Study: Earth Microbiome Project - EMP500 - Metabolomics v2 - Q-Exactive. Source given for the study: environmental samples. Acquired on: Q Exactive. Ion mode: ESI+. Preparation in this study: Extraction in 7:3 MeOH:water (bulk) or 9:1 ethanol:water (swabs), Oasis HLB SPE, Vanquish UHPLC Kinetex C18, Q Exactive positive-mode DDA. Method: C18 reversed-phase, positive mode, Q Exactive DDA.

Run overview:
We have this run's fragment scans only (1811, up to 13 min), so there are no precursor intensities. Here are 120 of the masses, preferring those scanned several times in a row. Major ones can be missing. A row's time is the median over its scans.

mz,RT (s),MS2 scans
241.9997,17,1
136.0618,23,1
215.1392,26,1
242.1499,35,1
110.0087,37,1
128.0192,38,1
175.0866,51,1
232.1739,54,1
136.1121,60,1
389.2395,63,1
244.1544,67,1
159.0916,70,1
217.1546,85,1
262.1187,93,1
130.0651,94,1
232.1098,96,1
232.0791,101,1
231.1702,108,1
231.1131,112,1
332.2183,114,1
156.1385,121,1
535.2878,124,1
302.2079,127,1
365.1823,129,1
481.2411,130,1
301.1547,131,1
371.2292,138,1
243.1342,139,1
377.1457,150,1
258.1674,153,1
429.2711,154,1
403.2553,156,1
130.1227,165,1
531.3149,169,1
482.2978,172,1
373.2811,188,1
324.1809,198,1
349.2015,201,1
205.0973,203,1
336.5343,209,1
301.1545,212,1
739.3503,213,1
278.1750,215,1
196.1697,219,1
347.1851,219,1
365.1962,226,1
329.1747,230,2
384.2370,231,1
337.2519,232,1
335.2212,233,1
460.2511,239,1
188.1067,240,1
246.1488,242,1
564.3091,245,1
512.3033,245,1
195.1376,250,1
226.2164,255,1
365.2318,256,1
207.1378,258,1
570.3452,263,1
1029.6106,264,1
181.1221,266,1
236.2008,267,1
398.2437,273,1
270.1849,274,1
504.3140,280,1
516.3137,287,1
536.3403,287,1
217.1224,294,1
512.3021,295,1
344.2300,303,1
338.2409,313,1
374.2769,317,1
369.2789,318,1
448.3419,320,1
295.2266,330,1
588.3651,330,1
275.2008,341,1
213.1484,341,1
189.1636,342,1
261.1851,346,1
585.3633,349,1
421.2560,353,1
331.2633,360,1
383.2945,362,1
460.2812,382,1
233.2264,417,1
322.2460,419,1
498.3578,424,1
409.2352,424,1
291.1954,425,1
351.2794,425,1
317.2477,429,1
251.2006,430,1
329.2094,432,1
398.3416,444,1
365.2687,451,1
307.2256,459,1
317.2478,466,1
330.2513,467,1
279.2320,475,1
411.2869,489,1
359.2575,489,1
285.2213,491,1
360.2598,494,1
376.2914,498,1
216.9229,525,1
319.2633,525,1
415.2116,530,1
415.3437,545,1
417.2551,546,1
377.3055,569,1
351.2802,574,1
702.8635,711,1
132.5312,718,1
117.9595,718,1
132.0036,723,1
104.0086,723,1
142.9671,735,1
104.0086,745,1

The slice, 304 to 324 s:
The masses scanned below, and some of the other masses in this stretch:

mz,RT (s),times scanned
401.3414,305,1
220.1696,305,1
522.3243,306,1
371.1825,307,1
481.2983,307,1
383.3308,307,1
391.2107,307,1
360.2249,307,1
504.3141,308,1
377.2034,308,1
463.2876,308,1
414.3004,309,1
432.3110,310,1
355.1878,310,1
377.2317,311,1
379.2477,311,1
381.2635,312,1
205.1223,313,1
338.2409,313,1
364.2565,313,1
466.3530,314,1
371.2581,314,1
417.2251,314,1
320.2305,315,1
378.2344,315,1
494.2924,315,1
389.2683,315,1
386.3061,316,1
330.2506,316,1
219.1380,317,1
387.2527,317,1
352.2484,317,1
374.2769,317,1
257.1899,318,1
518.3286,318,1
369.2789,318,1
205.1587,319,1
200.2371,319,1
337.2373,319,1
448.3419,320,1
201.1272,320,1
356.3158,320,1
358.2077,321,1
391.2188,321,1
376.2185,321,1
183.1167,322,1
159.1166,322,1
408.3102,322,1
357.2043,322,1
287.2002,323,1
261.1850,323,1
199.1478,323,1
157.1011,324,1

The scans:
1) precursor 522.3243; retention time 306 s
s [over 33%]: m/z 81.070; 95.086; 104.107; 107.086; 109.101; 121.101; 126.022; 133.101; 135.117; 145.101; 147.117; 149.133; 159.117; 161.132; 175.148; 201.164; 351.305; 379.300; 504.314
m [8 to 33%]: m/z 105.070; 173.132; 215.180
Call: Level 3: related to the [M+H-2H2O]+ ion of (((7a,12b)-7,12-dihydroxy-24-oxocholan-24-yl)amino)ethanesulfonic acid, CC(CCC(=O)NCCS(=O)(=O)O)C1CCC2C3C(O)CC4CCCCC4(C)C3CC(O)C12C, with +C3H6O (+58.0419 Da). Ion formula C29H48NO5S+. The link is tentative.
Annotated peaks:
379.300 C27H39O+
215.180 C16H23+
201.164 C15H21+
175.148 C13H19+
173.132 C13H17+
161.132 C12H17+
159.117 C12H15+
149.133 C11H17+
147.117 C11H15+
135.117 C10H15+
126.022 C2H8NO3S+
121.101 C9H13+
109.101 C8H13+
107.086 C8H11+
105.070 C8H9+
95.086 C7H11+
81.070 C6H9+

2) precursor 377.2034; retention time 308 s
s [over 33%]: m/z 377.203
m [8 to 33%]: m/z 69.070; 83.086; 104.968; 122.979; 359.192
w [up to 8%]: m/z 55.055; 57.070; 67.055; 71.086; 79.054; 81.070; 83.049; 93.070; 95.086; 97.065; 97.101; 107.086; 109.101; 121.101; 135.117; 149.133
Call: Mass differences fit H2O to 359.192. By mass alone: 149.133 C11H17+, 135.117 C10H15+, 121.101 C9H13+, 109.101 C8H13+, 107.086 C8H11+, 97.101 C7H13+, 97.065 C6H9O+, 95.086 C7H11+, 93.070 C7H9+, 83.086 C6H11+, 83.049 C5H7O+, 81.070 C6H9+, 79.054 C6H7+, 71.086 C5H11+, 69.070 C5H9+, 67.055 C5H7+, 57.070 C4H9+, 55.055 C4H7+. Formula: undetermined. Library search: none.

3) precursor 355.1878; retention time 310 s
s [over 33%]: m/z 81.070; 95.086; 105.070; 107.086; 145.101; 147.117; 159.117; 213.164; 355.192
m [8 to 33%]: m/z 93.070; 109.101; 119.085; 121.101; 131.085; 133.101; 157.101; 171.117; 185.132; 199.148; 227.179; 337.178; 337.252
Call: Ion C20H28NaO4+, likely [M+Na]+ of C20H28O4; structure open. Estimated probability 0.76.
Annotated peaks:
355.192 precursor
337.178 C20H26NaO3+ (loss of H2O)
227.179 C17H23+
213.164 C16H21+
199.148 C15H19+
185.132 C14H17+
171.117 C13H15+
159.117 C12H15+
157.101 C12H13+
147.117 C11H15+
121.101 C9H13+
119.085 C9H11+
109.101 C8H13+
107.086 C8H11+
105.070 C8H9+
95.086 C7H11+
93.070 C7H9+
81.070 C6H9+

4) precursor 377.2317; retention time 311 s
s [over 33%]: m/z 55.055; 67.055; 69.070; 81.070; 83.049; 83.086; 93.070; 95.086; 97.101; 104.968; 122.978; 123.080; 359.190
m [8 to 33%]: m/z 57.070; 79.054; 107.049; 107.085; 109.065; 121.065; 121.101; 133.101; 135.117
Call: Best ion formula, uncertain: C22H33O5+. Estimated probability 0.70.
Annotated peaks:
135.117 C10H15+
123.080 C8H11O+
121.101 C9H13+
121.065 C8H9O+
109.065 C7H9O+
107.085 C8H11+
107.049 C7H7O+
97.101 C7H13+
95.086 C7H11+
93.070 C7H9+
83.086 C6H11+
83.049 C5H7O+
81.070 C6H9+
79.054 C6H7+
69.070 C5H9+
67.055 C5H7+
57.070 C4H9+
55.055 C4H7+

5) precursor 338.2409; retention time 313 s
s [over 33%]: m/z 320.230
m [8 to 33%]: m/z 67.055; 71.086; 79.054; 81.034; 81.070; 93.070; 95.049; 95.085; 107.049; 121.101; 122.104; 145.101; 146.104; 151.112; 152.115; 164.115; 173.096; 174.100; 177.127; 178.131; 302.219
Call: Ion formula C20H33O4+; adduct and structure open. The selected precursor is its M+1 isotope peak. Estimated probability 0.96.

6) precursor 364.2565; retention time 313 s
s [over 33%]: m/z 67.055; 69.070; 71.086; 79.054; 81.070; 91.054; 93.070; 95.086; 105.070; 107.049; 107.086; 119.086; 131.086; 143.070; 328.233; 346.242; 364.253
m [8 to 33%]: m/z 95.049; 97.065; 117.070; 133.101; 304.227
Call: Ion formula C22H35O4+; adduct and structure open. The selected precursor is its M+1 isotope peak. Estimated probability 0.98.

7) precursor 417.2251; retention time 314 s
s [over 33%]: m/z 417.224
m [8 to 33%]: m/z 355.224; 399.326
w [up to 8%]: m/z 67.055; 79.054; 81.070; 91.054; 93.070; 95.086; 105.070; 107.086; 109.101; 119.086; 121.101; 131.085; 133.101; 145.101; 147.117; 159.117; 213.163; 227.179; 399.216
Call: By mass alone: 159.117 C12H15+, 147.117 C11H15+, 121.101 C9H13+, 119.086 C9H11+, 109.101 C8H13+, 107.086 C8H11+, 105.070 C8H9+, 95.086 C7H11+, 93.070 C7H9+, 91.054 C7H7+, 81.070 C6H9+, 79.054 C6H7+, 67.055 C5H7+. Formula: undetermined. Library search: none.

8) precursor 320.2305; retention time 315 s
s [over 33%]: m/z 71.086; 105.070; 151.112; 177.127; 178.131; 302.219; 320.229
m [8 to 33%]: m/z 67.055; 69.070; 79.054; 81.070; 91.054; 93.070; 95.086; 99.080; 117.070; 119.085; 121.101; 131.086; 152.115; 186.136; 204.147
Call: Ion formula C20H31O3+; adduct and structure open. The selected precursor is its M+1 isotope peak. Estimated probability 0.98.

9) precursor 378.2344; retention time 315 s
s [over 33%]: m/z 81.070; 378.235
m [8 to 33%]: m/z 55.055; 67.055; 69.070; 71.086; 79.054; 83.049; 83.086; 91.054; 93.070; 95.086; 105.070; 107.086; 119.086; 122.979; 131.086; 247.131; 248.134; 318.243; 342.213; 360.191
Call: Mass differences fit 2 H2O to 342.213. By mass alone: 119.086 C9H11+, 107.086 C8H11+, 105.070 C8H9+, 95.086 C7H11+, 93.070 C7H9+, 91.054 C7H7+, 83.086 C6H11+, 83.049 C5H7O+, 81.070 C6H9+, 79.054 C6H7+, 71.086 C5H11+, 69.070 C5H9+, 67.055 C5H7+. Formula: undetermined. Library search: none.

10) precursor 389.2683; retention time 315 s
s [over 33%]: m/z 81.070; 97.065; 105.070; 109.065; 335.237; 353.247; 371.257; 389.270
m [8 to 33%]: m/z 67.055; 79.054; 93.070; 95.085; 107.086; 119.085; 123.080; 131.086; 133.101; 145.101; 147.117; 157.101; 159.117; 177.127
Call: Tentatively 12beta-Hydroxy-3-oxochol-4-en-24-oic Acid, CC(CCC(=O)O)C1CCC2C3CCC4=CC(=O)CCC4(C)C3CC(O)C12C or a related isomer (C24H36O4, [M+H]+). Estimated probability 0.51. Likely class: Steroids and steroid derivatives.
Annotated peaks:
389.270 precursor
371.257 C24H35O3+ (loss of H2O)
353.247 C24H33O2+ (loss of 2 H2O)
335.237 C24H31O+ (loss of 3 H2O)
177.127 C12H17O+
159.117 C12H15+
157.101 C12H13+
147.117 C11H15+
123.080 C8H11O+
119.085 C9H11+
109.065 C7H9O+
107.086 C8H11+
105.070 C8H9+
97.065 C6H9O+
95.085 C7H11+
93.070 C7H9+
81.070 C6H9+
79.054 C6H7+
67.055 C5H7+
Chance of each structure for C24H36O4 [M+H]+:
12beta-Hydroxy-3-oxochol-4-en-24-oic Acid, CC(CCC(=O)O)C1CCC2C3CCC4=CC(=O)CCC4(C)C3CC(O)C12C: 34%
7alpha-hydroxy-3-oxochol-4-en-24-oate, CC(CCC(=O)O)C1CCC2C3C(O)CC4=CC(=O)CCC4(C)C3CCC12C: 9%
CC(CCC(=O)O)C1CCC2C3CCC4=CC(=O)CCC4(C)C3(O)CCC12C: 6%
6beta-Hydroxy-3-oxochol-4-en-24-oic Acid, CC(CCC(=O)O)C1CCC2C3CC(O)C4=CC(=O)CCC4(C)C3CCC12C: 6%
other: 45%

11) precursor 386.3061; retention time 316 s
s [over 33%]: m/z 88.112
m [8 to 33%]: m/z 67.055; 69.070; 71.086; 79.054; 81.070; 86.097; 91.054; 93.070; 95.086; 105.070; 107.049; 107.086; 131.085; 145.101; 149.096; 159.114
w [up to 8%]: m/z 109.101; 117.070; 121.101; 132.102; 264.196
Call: Best ion formula, uncertain: C25H40NO2+. Estimated probability 0.70.
Annotated peaks:
264.196 C16H26NO2+
149.096 C10H13O+
132.102 C6H14NO2+
121.101 C9H13+
117.070 C9H9+
109.101 C8H13+
107.086 C8H11+
107.049 C7H7O+
105.070 C8H9+
95.086 C7H11+
93.070 C7H9+
91.054 C7H7+
88.112 C5H14N+
86.097 C5H12N+
81.070 C6H9+
79.054 C6H7+
71.086 C5H11+
69.070 C5H9+
67.055 C5H7+

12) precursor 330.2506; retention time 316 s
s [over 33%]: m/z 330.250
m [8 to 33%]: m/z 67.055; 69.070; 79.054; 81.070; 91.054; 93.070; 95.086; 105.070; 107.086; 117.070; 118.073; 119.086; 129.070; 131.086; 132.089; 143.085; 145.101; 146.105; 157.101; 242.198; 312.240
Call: Best ion formula, uncertain: C22H33O2+. The selected precursor is its M+1 isotope peak. Estimated probability 0.80.

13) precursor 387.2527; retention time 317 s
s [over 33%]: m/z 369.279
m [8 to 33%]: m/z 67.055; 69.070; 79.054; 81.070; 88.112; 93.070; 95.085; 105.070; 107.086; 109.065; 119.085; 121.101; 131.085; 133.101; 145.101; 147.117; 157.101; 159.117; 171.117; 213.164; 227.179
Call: Tentatively Bufalin, CC12CCC(O)CC1CCC1C2CCC2(C)C(c3ccc(=O)oc3)CCC12O (C24H34O4, [M+H]+). Estimated probability 0.66.
Annotated peaks:
227.179 C17H23+
213.164 C16H21+
171.117 C13H15+
159.117 C12H15+
157.101 C12H13+
147.117 C11H15+
121.101 C9H13+
119.085 C9H11+
109.065 C7H9O+
107.086 C8H11+
105.070 C8H9+
95.085 C7H11+
93.070 C7H9+
81.070 C6H9+
79.054 C6H7+
69.070 C5H9+
67.055 C5H7+
Chance of each structure for C24H34O4 [M+H]+:
Bufalin, CC12CCC(O)CC1CCC1C2CCC2(C)C(c3ccc(=O)oc3)CCC12O: 66%
other: 34%

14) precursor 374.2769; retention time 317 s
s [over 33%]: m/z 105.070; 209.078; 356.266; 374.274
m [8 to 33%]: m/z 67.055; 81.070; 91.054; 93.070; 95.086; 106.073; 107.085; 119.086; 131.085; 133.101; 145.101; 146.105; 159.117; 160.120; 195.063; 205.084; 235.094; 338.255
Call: Ion formula C24H37O3+; adduct and structure open. The selected precursor is its M+1 isotope peak.

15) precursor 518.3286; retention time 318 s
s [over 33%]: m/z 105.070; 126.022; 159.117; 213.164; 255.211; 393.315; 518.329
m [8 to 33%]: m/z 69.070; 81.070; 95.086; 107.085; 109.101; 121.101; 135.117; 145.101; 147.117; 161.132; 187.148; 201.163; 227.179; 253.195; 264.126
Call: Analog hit: (((7a,12b)-7,12-dihydroxy-24-oxocholan-24-yl)amino)ethanesulfonic acid | CC(CCC(=O)NCCS(=O)(=O)O)C1CCC2C3C(O)CC4CCCCC4(C)C3CC(O)C12C | [M+H-2H2O]+ | delta +54.0470 | +C4H6. That gives C30H48NO4S+. The scaffold is a hypothesis.
Annotated peaks:
518.329 precursor
393.315 C28H41O+
255.211 C19H27+
253.195 C19H25+
227.179 C17H23+
213.164 C16H21+
201.163 C15H21+
187.148 C14H19+
161.132 C12H17+
159.117 C12H15+
147.117 C11H15+
135.117 C10H15+
126.022 C2H8NO3S+
121.101 C9H13+
109.101 C8H13+
107.085 C8H11+
105.070 C8H9+
95.086 C7H11+
81.070 C6H9+
69.070 C5H9+

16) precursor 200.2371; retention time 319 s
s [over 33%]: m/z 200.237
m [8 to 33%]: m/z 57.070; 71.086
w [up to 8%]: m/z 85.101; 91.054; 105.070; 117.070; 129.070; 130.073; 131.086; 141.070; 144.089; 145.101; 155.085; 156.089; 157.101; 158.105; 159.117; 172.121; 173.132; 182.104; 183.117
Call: Ion formula C13H30N+; adduct and structure open.

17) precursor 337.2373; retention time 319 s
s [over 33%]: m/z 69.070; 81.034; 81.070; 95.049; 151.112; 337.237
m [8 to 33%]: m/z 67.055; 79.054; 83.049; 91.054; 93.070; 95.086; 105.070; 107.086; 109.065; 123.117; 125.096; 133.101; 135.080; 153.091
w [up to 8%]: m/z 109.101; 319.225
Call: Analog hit: FA 18:3;O | [M+H]+ | delta +42.0106 | +C2H2O. Likely C20H32O4, observed as [M+H]+. The scaffold is a hypothesis.
Annotated peaks:
337.237 precursor
153.091 C9H13O2+
151.112 C10H15O+
135.080 C9H11O+
125.096 C8H13O+
123.117 C9H15+
109.101 C8H13+
109.065 C7H9O+
107.086 C8H11+
105.070 C8H9+
95.086 C7H11+
95.049 C6H7O+
93.070 C7H9+
91.054 C7H7+
83.049 C5H7O+
81.070 C6H9+
81.034 C5H5O+
79.054 C6H7+
69.070 C5H9+
67.055 C5H7+

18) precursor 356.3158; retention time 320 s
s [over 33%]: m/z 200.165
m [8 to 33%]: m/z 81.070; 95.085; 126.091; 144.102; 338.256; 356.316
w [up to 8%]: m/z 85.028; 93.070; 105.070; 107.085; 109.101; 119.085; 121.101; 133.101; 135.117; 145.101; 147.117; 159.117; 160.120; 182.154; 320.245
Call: Best ion formula, uncertain: C21H42NO3+. Estimated probability 0.55.
Annotated peaks:
356.316 precursor
200.165 C11H22NO2+
182.154 C11H20NO+
159.117 C12H15+
147.117 C11H15+
144.102 C7H14NO2+
135.117 C10H15+
126.091 C7H12NO+
121.101 C9H13+
119.085 C9H11+
109.101 C8H13+
107.085 C8H11+
105.070 C8H9+
95.085 C7H11+
93.070 C7H9+
85.028 C4H5O2+
81.070 C6H9+

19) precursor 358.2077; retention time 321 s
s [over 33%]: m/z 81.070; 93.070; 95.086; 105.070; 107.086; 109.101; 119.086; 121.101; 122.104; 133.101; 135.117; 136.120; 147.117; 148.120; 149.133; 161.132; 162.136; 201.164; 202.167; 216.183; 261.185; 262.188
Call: Best ion formula, uncertain: C20H30NaO4+. The selected precursor is its M+1 isotope peak. Estimated probability 0.75.

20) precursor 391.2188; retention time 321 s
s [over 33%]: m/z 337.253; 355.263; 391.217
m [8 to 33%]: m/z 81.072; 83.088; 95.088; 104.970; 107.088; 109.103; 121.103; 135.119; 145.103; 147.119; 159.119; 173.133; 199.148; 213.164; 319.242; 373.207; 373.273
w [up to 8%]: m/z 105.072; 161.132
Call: Mass differences fit H2O to 373.207. By mass alone: 173.133 C13H17+, 161.132 C12H17+. Formula: undetermined. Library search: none.

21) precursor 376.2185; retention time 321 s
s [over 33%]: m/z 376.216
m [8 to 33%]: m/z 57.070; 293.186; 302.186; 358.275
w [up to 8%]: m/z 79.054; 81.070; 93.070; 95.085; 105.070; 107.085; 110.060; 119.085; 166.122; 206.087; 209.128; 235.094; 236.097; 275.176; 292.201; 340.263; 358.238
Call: By mass alone: 166.122 C10H16NO+, 119.085 C9H11+, 110.060 C6H8NO+, 107.085 C8H11+, 105.070 C8H9+, 95.085 C7H11+, 93.070 C7H9+, 81.070 C6H9+, 79.054 C6H7+, 57.070 C4H9+. Formula: undetermined. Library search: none.

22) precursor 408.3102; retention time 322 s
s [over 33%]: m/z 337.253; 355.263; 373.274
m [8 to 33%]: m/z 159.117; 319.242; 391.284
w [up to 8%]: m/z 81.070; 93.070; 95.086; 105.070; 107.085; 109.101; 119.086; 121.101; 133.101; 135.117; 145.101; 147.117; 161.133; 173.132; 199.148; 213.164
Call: Tentatively 7alpha-hydroxy-3-oxo-5beta-cholan-24-oate, CC(CCC(=O)O)C1CCC2C3C(O)CC4CC(=O)CCC4(C)C3CCC12C or a related isomer (C24H38O4, [M+NH4]+). Estimated probability 0.67. Likely class: Steroids and steroid derivatives.
Annotated peaks:
391.284 C24H39O4+ (loss of NH3)
373.274 C24H37O3+ (loss of H2O + NH3)
355.263 C24H35O2+ (loss of 2 H2O + NH3)
337.253 C24H33O+
319.242 C24H31+
213.164 C16H21+
199.148 C15H19+
173.132 C13H17+
161.133 C12H17+
159.117 C12H15+
147.117 C11H15+
135.117 C10H15+
121.101 C9H13+
119.086 C9H11+
109.101 C8H13+
107.085 C8H11+
105.070 C8H9+
95.086 C7H11+
93.070 C7H9+
81.070 C6H9+

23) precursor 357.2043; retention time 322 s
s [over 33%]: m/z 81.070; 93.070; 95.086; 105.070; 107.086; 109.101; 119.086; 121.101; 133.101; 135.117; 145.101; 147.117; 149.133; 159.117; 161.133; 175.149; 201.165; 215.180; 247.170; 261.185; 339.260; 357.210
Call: Ion C20H30NaO4+, likely [M+Na]+ of C20H30O4; structure open. Estimated probability 0.77.
Annotated peaks:
261.185 C17H25O2+ (loss of C3H5NaO2)
247.170 C16H23O2+
215.180 C16H23+
201.165 C15H21+
175.149 C13H19+
161.133 C12H17+
159.117 C12H15+
149.133 C11H17+
147.117 C11H15+
135.117 C10H15+
121.101 C9H13+
119.086 C9H11+
109.101 C8H13+
107.086 C8H11+
105.070 C8H9+
95.086 C7H11+
93.070 C7H9+
81.070 C6H9+

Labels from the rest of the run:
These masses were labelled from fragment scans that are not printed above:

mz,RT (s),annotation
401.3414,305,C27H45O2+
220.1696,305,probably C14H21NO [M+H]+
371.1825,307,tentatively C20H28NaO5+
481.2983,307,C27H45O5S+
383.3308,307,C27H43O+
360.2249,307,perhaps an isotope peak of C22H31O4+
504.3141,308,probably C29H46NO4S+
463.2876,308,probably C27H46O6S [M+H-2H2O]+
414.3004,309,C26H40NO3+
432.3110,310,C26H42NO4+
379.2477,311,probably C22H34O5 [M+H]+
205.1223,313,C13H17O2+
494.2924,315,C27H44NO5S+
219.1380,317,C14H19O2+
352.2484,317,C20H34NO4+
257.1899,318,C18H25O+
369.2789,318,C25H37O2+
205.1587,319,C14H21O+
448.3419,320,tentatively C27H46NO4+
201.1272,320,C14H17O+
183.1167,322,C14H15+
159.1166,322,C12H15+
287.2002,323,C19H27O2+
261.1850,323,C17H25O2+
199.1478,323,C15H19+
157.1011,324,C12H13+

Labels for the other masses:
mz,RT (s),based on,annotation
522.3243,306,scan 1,C29H48NO5S+
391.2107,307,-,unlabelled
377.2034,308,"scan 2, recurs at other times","unlabelled (perhaps background, or a peak's tail)"
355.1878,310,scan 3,probably C20H28O4 [M+Na]+
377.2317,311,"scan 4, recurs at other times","tentatively C22H33O5+ (perhaps background, or a peak's tail)"
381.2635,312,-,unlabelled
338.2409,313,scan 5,perhaps an isotope peak of C20H33O4+
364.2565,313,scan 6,perhaps an isotope peak of C22H35O4+
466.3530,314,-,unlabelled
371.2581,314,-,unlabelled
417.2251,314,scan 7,unlabelled
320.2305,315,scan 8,perhaps an isotope peak of C20H31O3+
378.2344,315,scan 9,unlabelled
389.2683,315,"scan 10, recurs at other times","tentatively 12beta-Hydroxy-3-oxochol-4-en-24-oic Acid or an isomer, C24H36O4 [M+H]+ (perhaps background, or a peak's tail)"
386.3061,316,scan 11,tentatively C25H40NO2+
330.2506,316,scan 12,perhaps an isotope peak of C22H33O2+
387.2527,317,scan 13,"tentatively Bufalin, C24H34O4 [M+H]+"
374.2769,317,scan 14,perhaps an isotope peak of C24H37O3+
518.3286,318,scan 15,C30H48NO4S+
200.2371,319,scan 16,probably C13H30N+
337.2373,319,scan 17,probably C20H32O4 [M+H]+
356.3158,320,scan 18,tentatively C21H42NO3+
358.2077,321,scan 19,perhaps an isotope peak of C20H30NaO4+
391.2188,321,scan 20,unlabelled
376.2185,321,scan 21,unlabelled
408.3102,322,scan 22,"tentatively 7alpha-hydroxy-3-oxo-5beta-cholan-24-oate or an isomer, C24H38O4 [M+NH4]+"
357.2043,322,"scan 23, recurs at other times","probably C20H30O4 [M+Na]+ (perhaps background, or a peak's tail)"